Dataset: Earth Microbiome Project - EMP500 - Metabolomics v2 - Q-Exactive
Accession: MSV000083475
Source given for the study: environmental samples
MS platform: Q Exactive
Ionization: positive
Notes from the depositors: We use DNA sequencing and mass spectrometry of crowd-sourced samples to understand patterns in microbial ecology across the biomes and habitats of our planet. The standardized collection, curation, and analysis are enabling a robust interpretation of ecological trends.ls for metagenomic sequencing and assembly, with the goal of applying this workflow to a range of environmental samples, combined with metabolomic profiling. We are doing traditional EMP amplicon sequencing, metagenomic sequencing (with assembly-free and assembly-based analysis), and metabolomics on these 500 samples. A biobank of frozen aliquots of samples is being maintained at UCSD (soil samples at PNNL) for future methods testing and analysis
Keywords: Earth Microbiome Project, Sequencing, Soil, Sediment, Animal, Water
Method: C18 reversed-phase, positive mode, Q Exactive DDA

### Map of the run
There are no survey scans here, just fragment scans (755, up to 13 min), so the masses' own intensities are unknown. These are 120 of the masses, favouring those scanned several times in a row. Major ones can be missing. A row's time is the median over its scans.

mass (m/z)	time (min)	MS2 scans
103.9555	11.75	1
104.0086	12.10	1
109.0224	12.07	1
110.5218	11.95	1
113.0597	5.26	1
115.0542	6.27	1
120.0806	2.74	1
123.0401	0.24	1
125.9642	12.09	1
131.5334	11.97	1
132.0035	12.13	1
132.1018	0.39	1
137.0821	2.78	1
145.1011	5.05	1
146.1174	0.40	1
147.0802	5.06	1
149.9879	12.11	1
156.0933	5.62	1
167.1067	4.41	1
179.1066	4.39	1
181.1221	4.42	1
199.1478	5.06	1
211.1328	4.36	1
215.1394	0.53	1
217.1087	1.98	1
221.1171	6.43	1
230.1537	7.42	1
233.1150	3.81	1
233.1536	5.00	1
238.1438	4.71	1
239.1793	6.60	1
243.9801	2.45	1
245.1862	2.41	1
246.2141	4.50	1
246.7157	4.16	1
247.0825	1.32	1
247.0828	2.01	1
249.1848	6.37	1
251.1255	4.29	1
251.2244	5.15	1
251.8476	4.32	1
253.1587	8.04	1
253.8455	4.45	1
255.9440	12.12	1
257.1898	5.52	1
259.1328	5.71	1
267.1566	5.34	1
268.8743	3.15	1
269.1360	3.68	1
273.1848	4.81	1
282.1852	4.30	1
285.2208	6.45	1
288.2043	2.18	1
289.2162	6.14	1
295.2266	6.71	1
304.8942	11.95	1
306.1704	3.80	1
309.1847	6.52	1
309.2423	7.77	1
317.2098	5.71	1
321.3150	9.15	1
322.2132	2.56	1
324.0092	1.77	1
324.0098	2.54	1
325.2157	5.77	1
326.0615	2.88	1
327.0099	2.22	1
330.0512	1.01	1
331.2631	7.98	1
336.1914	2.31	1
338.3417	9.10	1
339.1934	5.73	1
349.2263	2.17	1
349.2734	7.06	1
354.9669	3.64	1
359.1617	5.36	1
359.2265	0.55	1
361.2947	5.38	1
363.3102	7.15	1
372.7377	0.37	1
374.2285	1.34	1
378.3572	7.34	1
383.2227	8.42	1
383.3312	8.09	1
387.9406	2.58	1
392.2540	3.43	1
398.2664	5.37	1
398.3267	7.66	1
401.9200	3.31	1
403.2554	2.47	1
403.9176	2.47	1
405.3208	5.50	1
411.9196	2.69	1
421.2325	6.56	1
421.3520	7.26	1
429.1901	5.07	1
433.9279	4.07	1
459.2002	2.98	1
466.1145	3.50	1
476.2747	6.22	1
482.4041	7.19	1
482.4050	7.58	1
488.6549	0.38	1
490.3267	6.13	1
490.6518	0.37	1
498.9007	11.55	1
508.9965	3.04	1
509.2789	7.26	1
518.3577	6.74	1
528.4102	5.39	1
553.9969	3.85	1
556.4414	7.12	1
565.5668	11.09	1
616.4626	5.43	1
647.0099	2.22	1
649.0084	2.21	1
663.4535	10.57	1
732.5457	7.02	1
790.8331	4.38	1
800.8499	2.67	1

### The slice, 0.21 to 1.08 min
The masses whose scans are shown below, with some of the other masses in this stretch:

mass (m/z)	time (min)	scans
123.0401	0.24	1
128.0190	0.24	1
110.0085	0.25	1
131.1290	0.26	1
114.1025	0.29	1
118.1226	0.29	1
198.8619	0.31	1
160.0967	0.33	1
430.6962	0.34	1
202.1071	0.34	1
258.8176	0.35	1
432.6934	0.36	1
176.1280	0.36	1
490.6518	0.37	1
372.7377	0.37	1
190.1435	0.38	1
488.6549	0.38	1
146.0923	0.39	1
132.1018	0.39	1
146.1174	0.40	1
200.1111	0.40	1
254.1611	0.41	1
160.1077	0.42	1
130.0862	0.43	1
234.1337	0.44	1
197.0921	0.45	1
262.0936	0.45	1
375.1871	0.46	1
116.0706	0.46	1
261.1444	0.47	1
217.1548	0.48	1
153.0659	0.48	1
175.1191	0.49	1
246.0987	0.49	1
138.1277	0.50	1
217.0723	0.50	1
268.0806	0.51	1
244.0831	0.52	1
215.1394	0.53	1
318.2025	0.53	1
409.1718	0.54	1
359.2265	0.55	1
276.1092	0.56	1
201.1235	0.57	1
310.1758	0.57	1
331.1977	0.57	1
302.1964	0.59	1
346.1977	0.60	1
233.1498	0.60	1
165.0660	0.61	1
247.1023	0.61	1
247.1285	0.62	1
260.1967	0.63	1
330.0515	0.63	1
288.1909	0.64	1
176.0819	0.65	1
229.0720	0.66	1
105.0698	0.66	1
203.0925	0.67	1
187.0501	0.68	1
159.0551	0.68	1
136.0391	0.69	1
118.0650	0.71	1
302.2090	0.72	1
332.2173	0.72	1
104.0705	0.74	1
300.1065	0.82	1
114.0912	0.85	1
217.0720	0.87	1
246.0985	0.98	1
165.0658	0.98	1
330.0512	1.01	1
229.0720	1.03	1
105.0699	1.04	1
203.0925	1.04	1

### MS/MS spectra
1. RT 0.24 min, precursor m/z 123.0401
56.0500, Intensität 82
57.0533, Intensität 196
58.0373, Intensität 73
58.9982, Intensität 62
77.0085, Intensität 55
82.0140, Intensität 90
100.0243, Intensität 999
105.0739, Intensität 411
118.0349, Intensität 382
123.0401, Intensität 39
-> Likely magnesium adduct ion: MgC4H7N2O+. This scan alone may not settle the call.

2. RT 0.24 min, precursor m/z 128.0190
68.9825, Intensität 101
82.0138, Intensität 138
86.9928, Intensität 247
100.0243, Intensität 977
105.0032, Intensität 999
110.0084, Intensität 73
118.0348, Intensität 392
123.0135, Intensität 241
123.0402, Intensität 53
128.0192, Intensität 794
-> Likely magnesium adduct ion: MgC3H6NO3+.

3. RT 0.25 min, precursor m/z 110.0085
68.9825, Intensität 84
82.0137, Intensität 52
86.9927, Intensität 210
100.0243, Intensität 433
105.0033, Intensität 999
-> Likely magnesium adduct ion: MgC3H4NO2+.

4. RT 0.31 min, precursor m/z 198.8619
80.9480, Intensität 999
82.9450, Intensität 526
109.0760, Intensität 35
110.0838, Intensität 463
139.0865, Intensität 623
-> Reads as inorganic or metal-containing ion.

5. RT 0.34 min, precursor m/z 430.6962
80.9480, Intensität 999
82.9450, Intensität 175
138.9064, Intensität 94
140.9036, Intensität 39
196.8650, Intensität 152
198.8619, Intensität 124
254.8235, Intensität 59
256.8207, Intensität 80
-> Reads as inorganic or metal-containing ion.

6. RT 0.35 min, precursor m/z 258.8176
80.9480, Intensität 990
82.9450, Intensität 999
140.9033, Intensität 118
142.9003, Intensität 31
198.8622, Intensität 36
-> Reads as inorganic or metal-containing ion.

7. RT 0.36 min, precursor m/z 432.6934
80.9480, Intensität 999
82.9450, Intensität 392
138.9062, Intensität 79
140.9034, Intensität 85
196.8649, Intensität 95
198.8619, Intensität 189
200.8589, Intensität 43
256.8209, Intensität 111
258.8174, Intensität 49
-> Reads as inorganic or metal-containing ion.

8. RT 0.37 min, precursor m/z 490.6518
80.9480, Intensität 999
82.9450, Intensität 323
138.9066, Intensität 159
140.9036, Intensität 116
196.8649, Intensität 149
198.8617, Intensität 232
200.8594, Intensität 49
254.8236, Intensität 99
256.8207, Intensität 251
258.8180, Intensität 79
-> Reads as inorganic or metal-containing ion.

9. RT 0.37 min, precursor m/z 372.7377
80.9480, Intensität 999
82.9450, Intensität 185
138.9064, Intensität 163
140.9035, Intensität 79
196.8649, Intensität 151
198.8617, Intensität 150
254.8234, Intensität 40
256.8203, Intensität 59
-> Reads as inorganic or metal-containing ion.

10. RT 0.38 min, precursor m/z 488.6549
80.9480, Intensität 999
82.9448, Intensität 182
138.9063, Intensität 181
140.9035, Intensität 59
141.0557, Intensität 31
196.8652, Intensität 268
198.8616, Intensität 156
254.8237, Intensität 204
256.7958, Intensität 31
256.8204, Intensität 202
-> Reads as inorganic or metal-containing ion.

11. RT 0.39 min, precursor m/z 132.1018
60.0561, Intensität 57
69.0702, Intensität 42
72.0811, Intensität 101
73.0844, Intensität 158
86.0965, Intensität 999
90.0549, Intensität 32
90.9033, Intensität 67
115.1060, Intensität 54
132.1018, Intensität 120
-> Tentatively Leucine, CC(C)CC(N)C(=O)O or a related isomer (C6H13NO2, [M+H]+).
Peaks: m/z 69.0702 C5H9+ | m/z 72.0811 C4H10N+ | m/z 86.0965 C5H12N+ | m/z 132.1018 C6H14NO2+ (precursor)

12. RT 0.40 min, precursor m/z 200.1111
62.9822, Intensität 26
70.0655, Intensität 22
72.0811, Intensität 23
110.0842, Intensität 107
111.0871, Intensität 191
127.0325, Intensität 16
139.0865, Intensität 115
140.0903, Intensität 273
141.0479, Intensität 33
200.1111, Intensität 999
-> Composition C9H15N2O3+; not identified further. What was isolated is the M+1 isotope of that ion.

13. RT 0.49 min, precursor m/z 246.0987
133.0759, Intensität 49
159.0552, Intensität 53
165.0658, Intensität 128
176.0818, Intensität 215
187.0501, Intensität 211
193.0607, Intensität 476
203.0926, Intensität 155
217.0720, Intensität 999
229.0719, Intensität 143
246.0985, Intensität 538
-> [M+H]+ of C11H11N5O2; best candidate, uncertain: N=C1NC(=O)C(=C2CCNC(=O)c3[nH]ccc32)N1.
Peaks: m/z 133.0759 C8H9N2+ | m/z 159.0552 C9H7N2O+ | m/z 165.0658 C8H9N2O2+ | m/z 176.0818 C9H10N3O+ | m/z 187.0501 C10H7N2O2+ | m/z 203.0926 C10H11N4O+ | m/z 217.0720 C10H9N4O2+ | m/z 229.0719 C11H9N4O2+ | m/z 246.0985 C11H12N5O2+ (precursor)
Candidates for C11H11N5O2 [M+H]+, with the chance of each: N=C1NC(=O)C(=C2CCNC(=O)c3[nH]ccc32)N1, p=58% | NC1=NC(=C2CNC(=O)c3[nH]ccc3C2)C(=O)N1, p=6% | none of these, p=36%

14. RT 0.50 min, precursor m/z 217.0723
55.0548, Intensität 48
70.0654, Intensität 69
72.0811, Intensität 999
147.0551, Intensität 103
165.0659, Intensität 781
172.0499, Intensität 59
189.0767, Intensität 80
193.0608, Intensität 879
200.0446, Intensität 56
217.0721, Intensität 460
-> Fragments with one fitting formula: 72.0811 C4H10N+, 70.0654 C4H8N+. No formula scored well. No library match.

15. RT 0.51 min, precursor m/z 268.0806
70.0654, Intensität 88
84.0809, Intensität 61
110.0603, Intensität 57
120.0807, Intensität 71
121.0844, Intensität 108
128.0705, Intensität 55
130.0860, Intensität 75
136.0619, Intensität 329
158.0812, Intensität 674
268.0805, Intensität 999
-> [M+Na]+ of C11H11N5O2; best candidate, uncertain: N=C1NC(=O)C(=C2CCNC(=O)c3[nH]ccc32)N1. Another ion of the same compound would help confirm this.
Peaks: m/z 70.0654 C4H8N+ | m/z 110.0603 C6H8NO+ | m/z 120.0807 C8H10N+ | m/z 136.0619 C5H6N5+ | m/z 158.0812 C8H11N2Na+• | m/z 268.0805 C11H11N5NaO2+ (precursor)

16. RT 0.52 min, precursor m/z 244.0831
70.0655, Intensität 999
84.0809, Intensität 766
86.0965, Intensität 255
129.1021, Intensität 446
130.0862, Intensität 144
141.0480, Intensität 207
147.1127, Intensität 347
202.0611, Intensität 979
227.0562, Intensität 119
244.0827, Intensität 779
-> Best ion formula, uncertain: C11H10N5O2+. This scan alone may not settle the call.

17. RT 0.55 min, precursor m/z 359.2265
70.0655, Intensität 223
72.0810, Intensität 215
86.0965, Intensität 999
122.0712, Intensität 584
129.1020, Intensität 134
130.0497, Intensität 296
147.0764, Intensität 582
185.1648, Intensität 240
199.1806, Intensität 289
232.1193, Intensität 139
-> Fragments with one fitting formula: 147.0764 C5H11N2O3+, 130.0497 C5H8NO3+, 129.1020 C6H13N2O+, 122.0712 C6H8N3+, 86.0965 C5H12N+, 72.0810 C4H10N+, 70.0655 C4H8N+. Often a marker: 86.0965 (leucine or isoleucine immonium), 70.0655 (proline immonium); isomers are possible. No formula scored well. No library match.

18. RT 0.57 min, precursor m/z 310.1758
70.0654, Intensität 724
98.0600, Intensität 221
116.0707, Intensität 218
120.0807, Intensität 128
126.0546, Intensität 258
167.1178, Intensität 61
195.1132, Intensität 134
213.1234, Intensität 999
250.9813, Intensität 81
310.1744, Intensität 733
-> Likely Pro-Pro-Pro, O=C(O)C1CCCN1C(=O)C1CCCN1C(=O)C1CCCN1 or a close isomer (C15H23N3O4, [M+H]+).
Peaks: m/z 70.0654 C4H8N+ | m/z 98.0600 C5H8NO+ | m/z 116.0707 C5H10NO2+ | m/z 120.0807 C8H10N+ | m/z 126.0546 C6H8NO2+ | m/z 167.1178 C9H15N2O+ | m/z 195.1132 C10H15N2O2+ | m/z 213.1234 C10H17N2O3+ | m/z 310.1744 C15H24N3O4+ (precursor)

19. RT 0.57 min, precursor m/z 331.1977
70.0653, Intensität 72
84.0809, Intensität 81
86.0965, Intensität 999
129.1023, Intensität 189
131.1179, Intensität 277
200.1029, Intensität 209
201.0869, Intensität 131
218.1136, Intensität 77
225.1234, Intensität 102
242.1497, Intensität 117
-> Tentatively Leu-Gln-Ala, CC(C)CC(N)C(=O)NC(CCC(N)=O)C(=O)NC(C)C(=O)O or a related isomer (C14H26N4O5, [M+H]+).
Peaks: m/z 70.0653 C4H8N+ | m/z 84.0809 C5H10N+ | m/z 86.0965 C5H12N+ | m/z 129.1023 C6H13N2O+ | m/z 131.1179 C6H15N2O+ | m/z 200.1029 C8H14N3O3+ | m/z 201.0869 C8H13N2O4+ | m/z 218.1136 C8H16N3O4+ | m/z 225.1234 C11H17N2O3+ | m/z 242.1497 C11H20N3O3+

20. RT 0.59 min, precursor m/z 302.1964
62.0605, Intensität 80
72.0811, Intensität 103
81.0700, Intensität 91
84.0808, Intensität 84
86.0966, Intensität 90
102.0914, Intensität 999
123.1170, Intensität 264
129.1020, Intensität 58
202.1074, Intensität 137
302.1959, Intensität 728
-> [M+H]+ of C15H27NO5; best candidate, uncertain: CC1(C)CC(OC(=O)CCC(=O)O)CC(C)(C)N1CCO.
Peaks: m/z 62.0605 C2H8NO+ | m/z 72.0811 C4H10N+ | m/z 81.0700 C6H9+ | m/z 84.0808 C5H10N+ | m/z 86.0966 C5H12N+ | m/z 102.0914 C5H12NO+ | m/z 123.1170 C9H15+ | m/z 202.1074 C9H16NO4+ | m/z 302.1959 C15H28NO5+ (precursor)
Candidates for C15H27NO5 [M+H]+, with the chance of each: CC1(C)CC(OC(=O)CCC(=O)O)CC(C)(C)N1CCO, p=61% | CC1(C)CC(O)CC(C)(C)N1CCOC(=O)CCC(=O)O, p=5% | CCON1C(C)(C)CC(OC(=O)CCC(=O)O)CC1(C)C, p=4% | CC(O)N1C(C)(C)CC(OC(=O)CCC(=O)O)CC1(C)C, p=3% | none of these, p=27%

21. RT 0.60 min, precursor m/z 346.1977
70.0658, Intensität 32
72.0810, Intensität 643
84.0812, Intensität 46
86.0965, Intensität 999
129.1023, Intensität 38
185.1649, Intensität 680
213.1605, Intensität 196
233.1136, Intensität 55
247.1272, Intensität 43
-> Tentatively Leu-Asp-Val, CC(C)CC(N)C(=O)NC(CC(=O)O)C(=O)NC(C(=O)O)C(C)C or a related isomer (C15H27N3O6, [M+H]+).
Peaks: m/z 72.0810 C4H10N+ | m/z 84.0812 C5H10N+ | m/z 86.0965 C5H12N+ | m/z 185.1649 C10H21N2O+ | m/z 213.1605 C11H21N2O2+ | m/z 233.1136 C9H17N2O5+

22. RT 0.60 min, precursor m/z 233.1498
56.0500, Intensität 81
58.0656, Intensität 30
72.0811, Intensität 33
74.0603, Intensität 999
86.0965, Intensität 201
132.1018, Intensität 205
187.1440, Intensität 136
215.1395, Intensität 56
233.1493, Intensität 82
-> Ion C10H21N2O4+, likely [M+H]+ of C10H20N2O4; structure open.
Peaks: m/z 56.0500 C3H6N+ | m/z 74.0603 C3H8NO+ | m/z 86.0965 C5H12N+ | m/z 132.1018 C6H14NO2+ | m/z 187.1440 C9H19N2O2+ | m/z 215.1395 C10H19N2O3+ | m/z 233.1493 C10H21N2O4+ (precursor)

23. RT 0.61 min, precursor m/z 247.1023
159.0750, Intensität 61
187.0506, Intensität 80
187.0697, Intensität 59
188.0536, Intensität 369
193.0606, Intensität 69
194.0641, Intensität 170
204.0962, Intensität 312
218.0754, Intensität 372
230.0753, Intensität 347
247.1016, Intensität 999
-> Best ion formula, uncertain: C11H12N5O2+. What was isolated is the M+1 isotope of that ion.

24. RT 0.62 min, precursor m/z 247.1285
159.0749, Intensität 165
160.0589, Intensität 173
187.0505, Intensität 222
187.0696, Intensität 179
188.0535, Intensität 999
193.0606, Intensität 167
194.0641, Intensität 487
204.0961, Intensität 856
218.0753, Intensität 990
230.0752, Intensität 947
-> Composition C10H19N2O5+; not identified further. This scan alone may not settle the call.

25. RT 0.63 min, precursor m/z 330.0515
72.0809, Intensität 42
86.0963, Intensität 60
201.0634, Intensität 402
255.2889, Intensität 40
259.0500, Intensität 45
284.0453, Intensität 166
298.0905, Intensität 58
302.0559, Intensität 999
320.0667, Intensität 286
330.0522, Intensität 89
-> Losses from the precursor: CO to 302.0559, CH2O2 to 284.0453. Fragments with one fitting formula: 86.0963 C5H12N+. No formula scored well. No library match.

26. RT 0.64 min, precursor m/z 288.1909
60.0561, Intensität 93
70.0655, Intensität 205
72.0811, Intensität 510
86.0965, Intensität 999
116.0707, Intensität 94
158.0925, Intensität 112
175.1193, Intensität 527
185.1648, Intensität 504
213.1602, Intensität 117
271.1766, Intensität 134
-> Tentatively Ile-Val-Gly, CCC(C)C(N)C(=O)NC(C(=O)NCC(=O)O)C(C)C or a related isomer (C13H25N3O4, [M+H]+).
Peaks: m/z 70.0655 C4H8N+ | m/z 72.0811 C4H10N+ | m/z 86.0965 C5H12N+ | m/z 116.0707 C5H10NO2+ | m/z 158.0925 C6H12N3O2+ | m/z 185.1648 C10H21N2O+ | m/z 213.1602 C11H21N2O2+
Candidates for C13H25N3O4 [M+H]+, with the chance of each: Ile-Val-Gly, CCC(C)C(N)C(=O)NC(C(=O)NCC(=O)O)C(C)C, p=43% | Val-Ile-Gly, CCC(C)C(NC(=O)C(N)C(C)C)C(=O)NCC(=O)O, p=4% | none of these, p=53%

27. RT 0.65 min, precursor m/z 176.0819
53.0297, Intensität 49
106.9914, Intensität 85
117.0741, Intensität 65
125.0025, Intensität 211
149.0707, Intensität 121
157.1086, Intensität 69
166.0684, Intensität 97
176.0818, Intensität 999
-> Composition C9H10N3O+; not identified further. This scan alone may not settle the call.

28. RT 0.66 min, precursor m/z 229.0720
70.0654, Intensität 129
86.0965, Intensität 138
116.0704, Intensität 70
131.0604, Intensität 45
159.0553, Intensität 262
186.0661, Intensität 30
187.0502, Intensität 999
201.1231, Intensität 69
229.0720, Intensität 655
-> Ion C11H9N4O2+, likely [M+H]+ of C11H8N4O2; structure open. This scan alone may not settle the call.
Peaks: m/z 131.0604 C8H7N2+ | m/z 159.0553 C9H7N2O+ | m/z 187.0502 C10H7N2O2+ | m/z 229.0720 C11H9N4O2+ (precursor)

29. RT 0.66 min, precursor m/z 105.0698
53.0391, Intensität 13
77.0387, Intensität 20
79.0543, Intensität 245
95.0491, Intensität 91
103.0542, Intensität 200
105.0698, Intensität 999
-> Composition C8H9+; not identified further.

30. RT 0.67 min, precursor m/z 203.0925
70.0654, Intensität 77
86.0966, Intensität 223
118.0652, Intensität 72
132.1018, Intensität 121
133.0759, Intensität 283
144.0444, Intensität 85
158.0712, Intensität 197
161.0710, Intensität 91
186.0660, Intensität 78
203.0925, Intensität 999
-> Ion C10H11N4O+, likely [M+H]+ of C10H10N4O; structure open.
Peaks: m/z 70.0654 C4H8N+ | m/z 118.0652 C8H8N+ | m/z 133.0759 C8H9N2+ | m/z 144.0444 C9H6NO+ | m/z 158.0712 C9H8N3+ | m/z 161.0710 C9H9N2O+ | m/z 186.0660 C10H8N3O+ | m/z 203.0925 C10H11N4O+ (precursor)

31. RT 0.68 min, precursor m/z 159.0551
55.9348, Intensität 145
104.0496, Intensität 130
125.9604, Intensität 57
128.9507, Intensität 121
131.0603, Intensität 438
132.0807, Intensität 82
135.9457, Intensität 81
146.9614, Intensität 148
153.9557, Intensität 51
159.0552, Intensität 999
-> Best ion formula, uncertain: C9H7N2O+.

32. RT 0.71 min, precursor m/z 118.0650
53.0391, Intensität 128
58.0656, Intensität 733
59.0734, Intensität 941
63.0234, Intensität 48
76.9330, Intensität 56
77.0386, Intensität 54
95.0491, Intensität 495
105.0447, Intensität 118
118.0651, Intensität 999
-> Composition C8H8N+; not identified further.

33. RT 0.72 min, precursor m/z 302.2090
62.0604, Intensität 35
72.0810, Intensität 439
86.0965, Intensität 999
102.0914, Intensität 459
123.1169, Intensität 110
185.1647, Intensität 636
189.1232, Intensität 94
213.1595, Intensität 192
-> Best ion formula, uncertain: C14H28N3O4+.
Peaks: m/z 72.0810 C4H10N+ | m/z 86.0965 C5H12N+ | m/z 102.0914 C5H12NO+ | m/z 123.1169 C9H15+ | m/z 185.1647 C10H21N2O+ | m/z 189.1232 C8H17N2O3+ | m/z 213.1595 C11H21N2O2+
Candidates for C14H27N3O4 [M+H]+, with the chance of each: Leu-Val-Ala, CC(C)CC(N)C(=O)NC(C(=O)NC(C)C(=O)O)C(C)C, p=9% | Leu-Ala-Val, CC(C)CC(N)C(=O)NC(C)C(=O)NC(C(=O)O)C(C)C, p=8% | Ile-Val-Ala, CCC(C)C(N)C(=O)NC(C(=O)NC(C)C(=O)O)C(C)C, p=6% | Val-Leu-Ala, CC(C)CC(NC(=O)C(N)C(C)C)C(=O)NC(C)C(=O)O, p=6% | Val-Ile-Ala, CCC(C)C(NC(=O)C(N)C(C)C)C(=O)NC(C)C(=O)O, p=6% | none of these, p=65%

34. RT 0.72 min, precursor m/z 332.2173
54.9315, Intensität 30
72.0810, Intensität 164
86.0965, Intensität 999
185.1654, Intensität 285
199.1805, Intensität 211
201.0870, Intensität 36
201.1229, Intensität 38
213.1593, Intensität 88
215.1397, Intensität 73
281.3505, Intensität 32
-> Ion C15H30N3O5+, likely [M+H]+ of C15H29N3O5; structure open.
Peaks: m/z 72.0810 C4H10N+ | m/z 86.0965 C5H12N+ | m/z 185.1654 C10H21N2O+ | m/z 199.1805 C11H23N2O+ | m/z 213.1593 C11H21N2O2+ | m/z 215.1397 C10H19N2O3+
Candidates for C15H29N3O5 [M+H]+, with the chance of each: Ile-Ile-Ser, CCC(C)C(N)C(=O)NC(C(=O)NC(CO)C(=O)O)C(C)CC, p=9% | Ile-Leu-Ser, CCC(C)C(N)C(=O)NC(CC(C)C)C(=O)NC(CO)C(=O)O, p=8% | Leu-Ile-Ser, CCC(C)C(NC(=O)C(N)CC(C)C)C(=O)NC(CO)C(=O)O, p=7% | Leu-Leu-Ser, CC(C)CC(N)C(=O)NC(CC(C)C)C(=O)NC(CO)C(=O)O, p=5% | none of these, p=71%

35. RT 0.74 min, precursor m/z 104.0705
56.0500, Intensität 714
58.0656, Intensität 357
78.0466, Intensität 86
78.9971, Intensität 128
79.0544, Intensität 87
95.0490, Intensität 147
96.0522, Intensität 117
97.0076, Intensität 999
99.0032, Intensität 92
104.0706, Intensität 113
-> Ion C4H10NO2+, likely [M+H]+ of C4H9NO2; structure open.

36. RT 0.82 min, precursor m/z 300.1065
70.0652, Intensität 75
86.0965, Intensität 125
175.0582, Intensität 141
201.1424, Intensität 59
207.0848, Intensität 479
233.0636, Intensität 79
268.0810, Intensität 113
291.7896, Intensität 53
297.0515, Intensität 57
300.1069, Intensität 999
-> Best ion formula, uncertain: C12H15N5NaO3+.
Peaks: m/z 70.0652 C4H8N+ | m/z 86.0965 C5H12N+ | m/z 175.0582 C6H8N4NaO+ | m/z 207.0848 C7H12N4NaO2+ | m/z 233.0636 C8H10N4NaO3+ | m/z 268.0810 C11H11N5NaO2+ | m/z 300.1069 C12H15N5NaO3+ (precursor)

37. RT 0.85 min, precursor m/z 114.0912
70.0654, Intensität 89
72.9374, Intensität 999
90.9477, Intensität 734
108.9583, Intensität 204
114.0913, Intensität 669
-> Best ion formula, uncertain: C6H12NO+. Much of the strong signal is not assigned to this ion.

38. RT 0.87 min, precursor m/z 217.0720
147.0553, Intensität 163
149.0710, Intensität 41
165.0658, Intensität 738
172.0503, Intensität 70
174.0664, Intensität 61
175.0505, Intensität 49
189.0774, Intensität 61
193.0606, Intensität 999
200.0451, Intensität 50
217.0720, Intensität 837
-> Best ion formula, uncertain: C10H9N4O2+.

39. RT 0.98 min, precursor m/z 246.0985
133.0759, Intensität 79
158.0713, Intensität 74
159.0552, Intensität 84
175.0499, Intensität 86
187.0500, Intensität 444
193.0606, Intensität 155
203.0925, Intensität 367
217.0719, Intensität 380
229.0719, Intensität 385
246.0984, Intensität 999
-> [M+H]+ of C11H11N5O2; best candidate, uncertain: N=C1NC(=O)C(=C2CCNC(=O)c3[nH]ccc32)N1.
Peaks: m/z 133.0759 C8H9N2+ | m/z 158.0713 C9H8N3+ | m/z 159.0552 C9H7N2O+ | m/z 175.0499 C9H7N2O2+ | m/z 187.0500 C10H7N2O2+ | m/z 203.0925 C10H11N4O+ | m/z 217.0719 C10H9N4O2+ | m/z 229.0719 C11H9N4O2+ | m/z 246.0984 C11H12N5O2+ (precursor)
Candidates for C11H11N5O2 [M+H]+, with the chance of each: N=C1NC(=O)C(=C2CCNC(=O)c3[nH]ccc32)N1, p=59% | NC1=NC(=C2CNC(=O)c3[nH]ccc3C2)C(=O)N1, p=6% | none of these, p=35%

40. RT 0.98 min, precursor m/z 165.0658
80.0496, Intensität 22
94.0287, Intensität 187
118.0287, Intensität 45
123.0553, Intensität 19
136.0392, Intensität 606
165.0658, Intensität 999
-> [M+H]+ of C8H8N2O2; best candidate, uncertain: O=C1CCNC(=O)c2[nH]ccc21.
Peaks: m/z 94.0287 C5H4NO+ | m/z 118.0287 C7H4NO+ | m/z 136.0392 C7H6NO2+ | m/z 165.0658 C8H9N2O2+ (precursor)
Candidates for C8H8N2O2 [M+H]+, with the chance of each: O=C1CCNC(=O)c2[nH]ccc21, p=56% | 6-(1H-pyrrol-2-yl)-2,3-dihydro-1,3-oxazin-4-one, O=C1C=C(c2ccc[nH]2)OCN1, p=4% | 1,5,6,7-tetrahydropyrrolo[3,2-c]azepine-4,8-dione, O=C1NCCC(=O)c2[nH]ccc21, p=4% | none of these, p=36%

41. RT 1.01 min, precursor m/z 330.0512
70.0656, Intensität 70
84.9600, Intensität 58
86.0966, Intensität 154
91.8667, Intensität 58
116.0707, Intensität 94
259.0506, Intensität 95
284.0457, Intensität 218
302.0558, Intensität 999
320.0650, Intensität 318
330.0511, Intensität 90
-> Losses from the precursor: CO to 302.0558, CH2O2 to 284.0457. Fragments with one fitting formula: 116.0707 C5H10NO2+, 86.0966 C5H12N+, 70.0656 C4H8N+. Often a marker: 86.0966 (leucine or isoleucine immonium); isomers are possible. No formula scored well. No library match.

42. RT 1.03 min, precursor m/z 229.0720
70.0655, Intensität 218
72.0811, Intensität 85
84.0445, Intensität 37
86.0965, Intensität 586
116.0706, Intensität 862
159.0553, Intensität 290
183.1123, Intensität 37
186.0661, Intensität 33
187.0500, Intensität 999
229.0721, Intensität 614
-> Composition C11H9N4O2+; not identified further. This scan alone may not settle the call.

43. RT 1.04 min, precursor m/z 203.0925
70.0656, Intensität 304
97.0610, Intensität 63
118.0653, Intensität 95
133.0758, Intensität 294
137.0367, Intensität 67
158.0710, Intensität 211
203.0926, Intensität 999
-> Best ion formula, uncertain: C10H11N4O+.
Peaks: m/z 70.0656 C4H8N+ | m/z 118.0653 C8H8N+ | m/z 133.0758 C8H9N2+ | m/z 158.0710 C9H8N3+ | m/z 203.0926 C10H11N4O+ (precursor)
Candidates for C10H10N4O [M+H]+, with the chance of each: 2-amino-5-(pyridin-3-ylmethyl)-1H-pyrimidin-6-one, Nc1ncc(Cc2cccnc2)c(=O)[nH]1, p=5% | N=C1NC(=O)C(=C2CCc3[nH]ccc32)N1 (in silico), p=3% | NC1=NC(=Cc2ccc(N)cc2)C(=O)N1 (in silico), p=3% | none of these, p=89%

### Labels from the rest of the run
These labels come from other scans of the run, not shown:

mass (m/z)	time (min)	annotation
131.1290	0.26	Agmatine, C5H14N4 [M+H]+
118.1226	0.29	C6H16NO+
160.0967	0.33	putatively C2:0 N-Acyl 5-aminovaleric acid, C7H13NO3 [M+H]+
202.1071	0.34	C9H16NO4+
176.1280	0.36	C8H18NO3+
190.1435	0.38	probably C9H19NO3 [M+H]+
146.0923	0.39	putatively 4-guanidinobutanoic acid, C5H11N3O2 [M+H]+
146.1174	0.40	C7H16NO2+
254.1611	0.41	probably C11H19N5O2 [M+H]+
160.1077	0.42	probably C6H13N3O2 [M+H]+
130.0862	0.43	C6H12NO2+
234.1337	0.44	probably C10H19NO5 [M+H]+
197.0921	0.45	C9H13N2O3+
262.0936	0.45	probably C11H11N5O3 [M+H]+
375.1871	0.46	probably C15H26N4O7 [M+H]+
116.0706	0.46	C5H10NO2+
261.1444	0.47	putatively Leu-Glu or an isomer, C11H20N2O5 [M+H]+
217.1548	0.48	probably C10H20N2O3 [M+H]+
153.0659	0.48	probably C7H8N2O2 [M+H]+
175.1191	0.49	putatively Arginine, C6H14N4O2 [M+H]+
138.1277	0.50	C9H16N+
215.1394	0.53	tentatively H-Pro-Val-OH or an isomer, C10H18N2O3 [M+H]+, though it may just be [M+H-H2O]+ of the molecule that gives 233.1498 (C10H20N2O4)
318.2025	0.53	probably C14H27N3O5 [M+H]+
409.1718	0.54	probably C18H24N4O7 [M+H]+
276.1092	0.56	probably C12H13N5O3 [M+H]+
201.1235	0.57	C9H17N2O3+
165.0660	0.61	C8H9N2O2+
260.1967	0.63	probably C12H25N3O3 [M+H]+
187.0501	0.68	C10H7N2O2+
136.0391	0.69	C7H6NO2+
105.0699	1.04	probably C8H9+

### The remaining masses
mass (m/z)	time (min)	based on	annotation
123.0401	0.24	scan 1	probably a magnesium adduct ion
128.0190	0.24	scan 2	probably a magnesium adduct ion
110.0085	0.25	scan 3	probably a magnesium adduct ion
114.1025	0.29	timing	probably [M+H-NH3]+ of the molecule that gives 131.1290 (Agmatine)
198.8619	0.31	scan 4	probably an inorganic or metal-containing ion
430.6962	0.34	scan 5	probably an inorganic or metal-containing ion
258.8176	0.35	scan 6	probably an inorganic or metal-containing ion
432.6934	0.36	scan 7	probably an inorganic or metal-containing ion
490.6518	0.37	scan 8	probably an inorganic or metal-containing ion
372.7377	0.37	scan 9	probably an inorganic or metal-containing ion
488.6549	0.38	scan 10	probably an inorganic or metal-containing ion
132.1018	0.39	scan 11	tentatively Leucine or an isomer, C6H13NO2 [M+H]+
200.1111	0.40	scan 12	perhaps an isotope peak of C9H15N2O3+
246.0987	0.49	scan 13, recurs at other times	tentatively N=C1NC(=O)C(=C2CCNC(=O)c3[nH]ccc32)N1, C11H11N5O2 [M+H]+ (perhaps background, or a peak's tail)
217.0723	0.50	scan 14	unknown
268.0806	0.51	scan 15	tentatively N=C1NC(=O)C(=C2CCNC(=O)c3[nH]ccc32)N1, C11H11N5O2 [M+Na]+
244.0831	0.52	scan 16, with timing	probably [M+H-H2O]+ of the molecule that gives 262.0936 (C11H11N5O3)
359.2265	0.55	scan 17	unknown
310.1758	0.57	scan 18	likely Pro-Pro-Pro or an isomer, C15H23N3O4 [M+H]+
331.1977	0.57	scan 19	tentatively Leu-Gln-Ala or an isomer, C14H26N4O5 [M+H]+
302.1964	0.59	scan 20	tentatively CC1(C)CC(OC(=O)CCC(=O)O)CC(C)(C)N1CCO, C15H27NO5 [M+H]+, usually a lab contaminant
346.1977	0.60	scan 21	tentatively Leu-Asp-Val or an isomer, C15H27N3O6 [M+H]+
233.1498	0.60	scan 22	probably C10H20N2O4 [M+H]+
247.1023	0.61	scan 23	perhaps an isotope peak of C11H12N5O2+
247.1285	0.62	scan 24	probably C10H19N2O5+
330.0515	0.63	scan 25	unknown
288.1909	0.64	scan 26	tentatively Ile-Val-Gly or an isomer, C13H25N3O4 [M+H]+
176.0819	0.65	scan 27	probably C9H10N3O+
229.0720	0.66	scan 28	probably C11H8N4O2 [M+H]+
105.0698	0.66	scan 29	probably C8H9+
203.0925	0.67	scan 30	probably C10H10N4O [M+H]+
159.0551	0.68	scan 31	tentatively C9H7N2O+
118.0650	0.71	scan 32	probably C8H8N+
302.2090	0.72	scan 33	tentatively C14H28N3O4+
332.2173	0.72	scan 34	probably C15H29N3O5 [M+H]+
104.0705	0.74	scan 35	probably C4H9NO2 [M+H]+
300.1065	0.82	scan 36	tentatively C12H15N5NaO3+
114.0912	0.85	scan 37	tentatively C6H12NO+ (the spectrum may be mixed)
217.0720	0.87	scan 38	tentatively C10H9N4O2+
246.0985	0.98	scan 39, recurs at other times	tentatively N=C1NC(=O)C(=C2CCNC(=O)c3[nH]ccc32)N1, C11H11N5O2 [M+H]+ (perhaps background, or a peak's tail)
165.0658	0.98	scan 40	tentatively O=C1CCNC(=O)c2[nH]ccc21, C8H8N2O2 [M+H]+
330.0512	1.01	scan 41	unknown
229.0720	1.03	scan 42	probably C11H9N4O2+
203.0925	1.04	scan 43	tentatively C10H11N4O+

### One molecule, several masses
- At 0.26 min, 2 masses probably come from one molecule, Agmatine (C5H14N4): 131.1290 [M+H]+ and 114.1025 [M+H-NH3]+.
- At 0.45 min, 2 masses probably come from one molecule, C11H11N5O3: 262.0936 [M+H]+ and 244.0831 [M+H-H2O]+.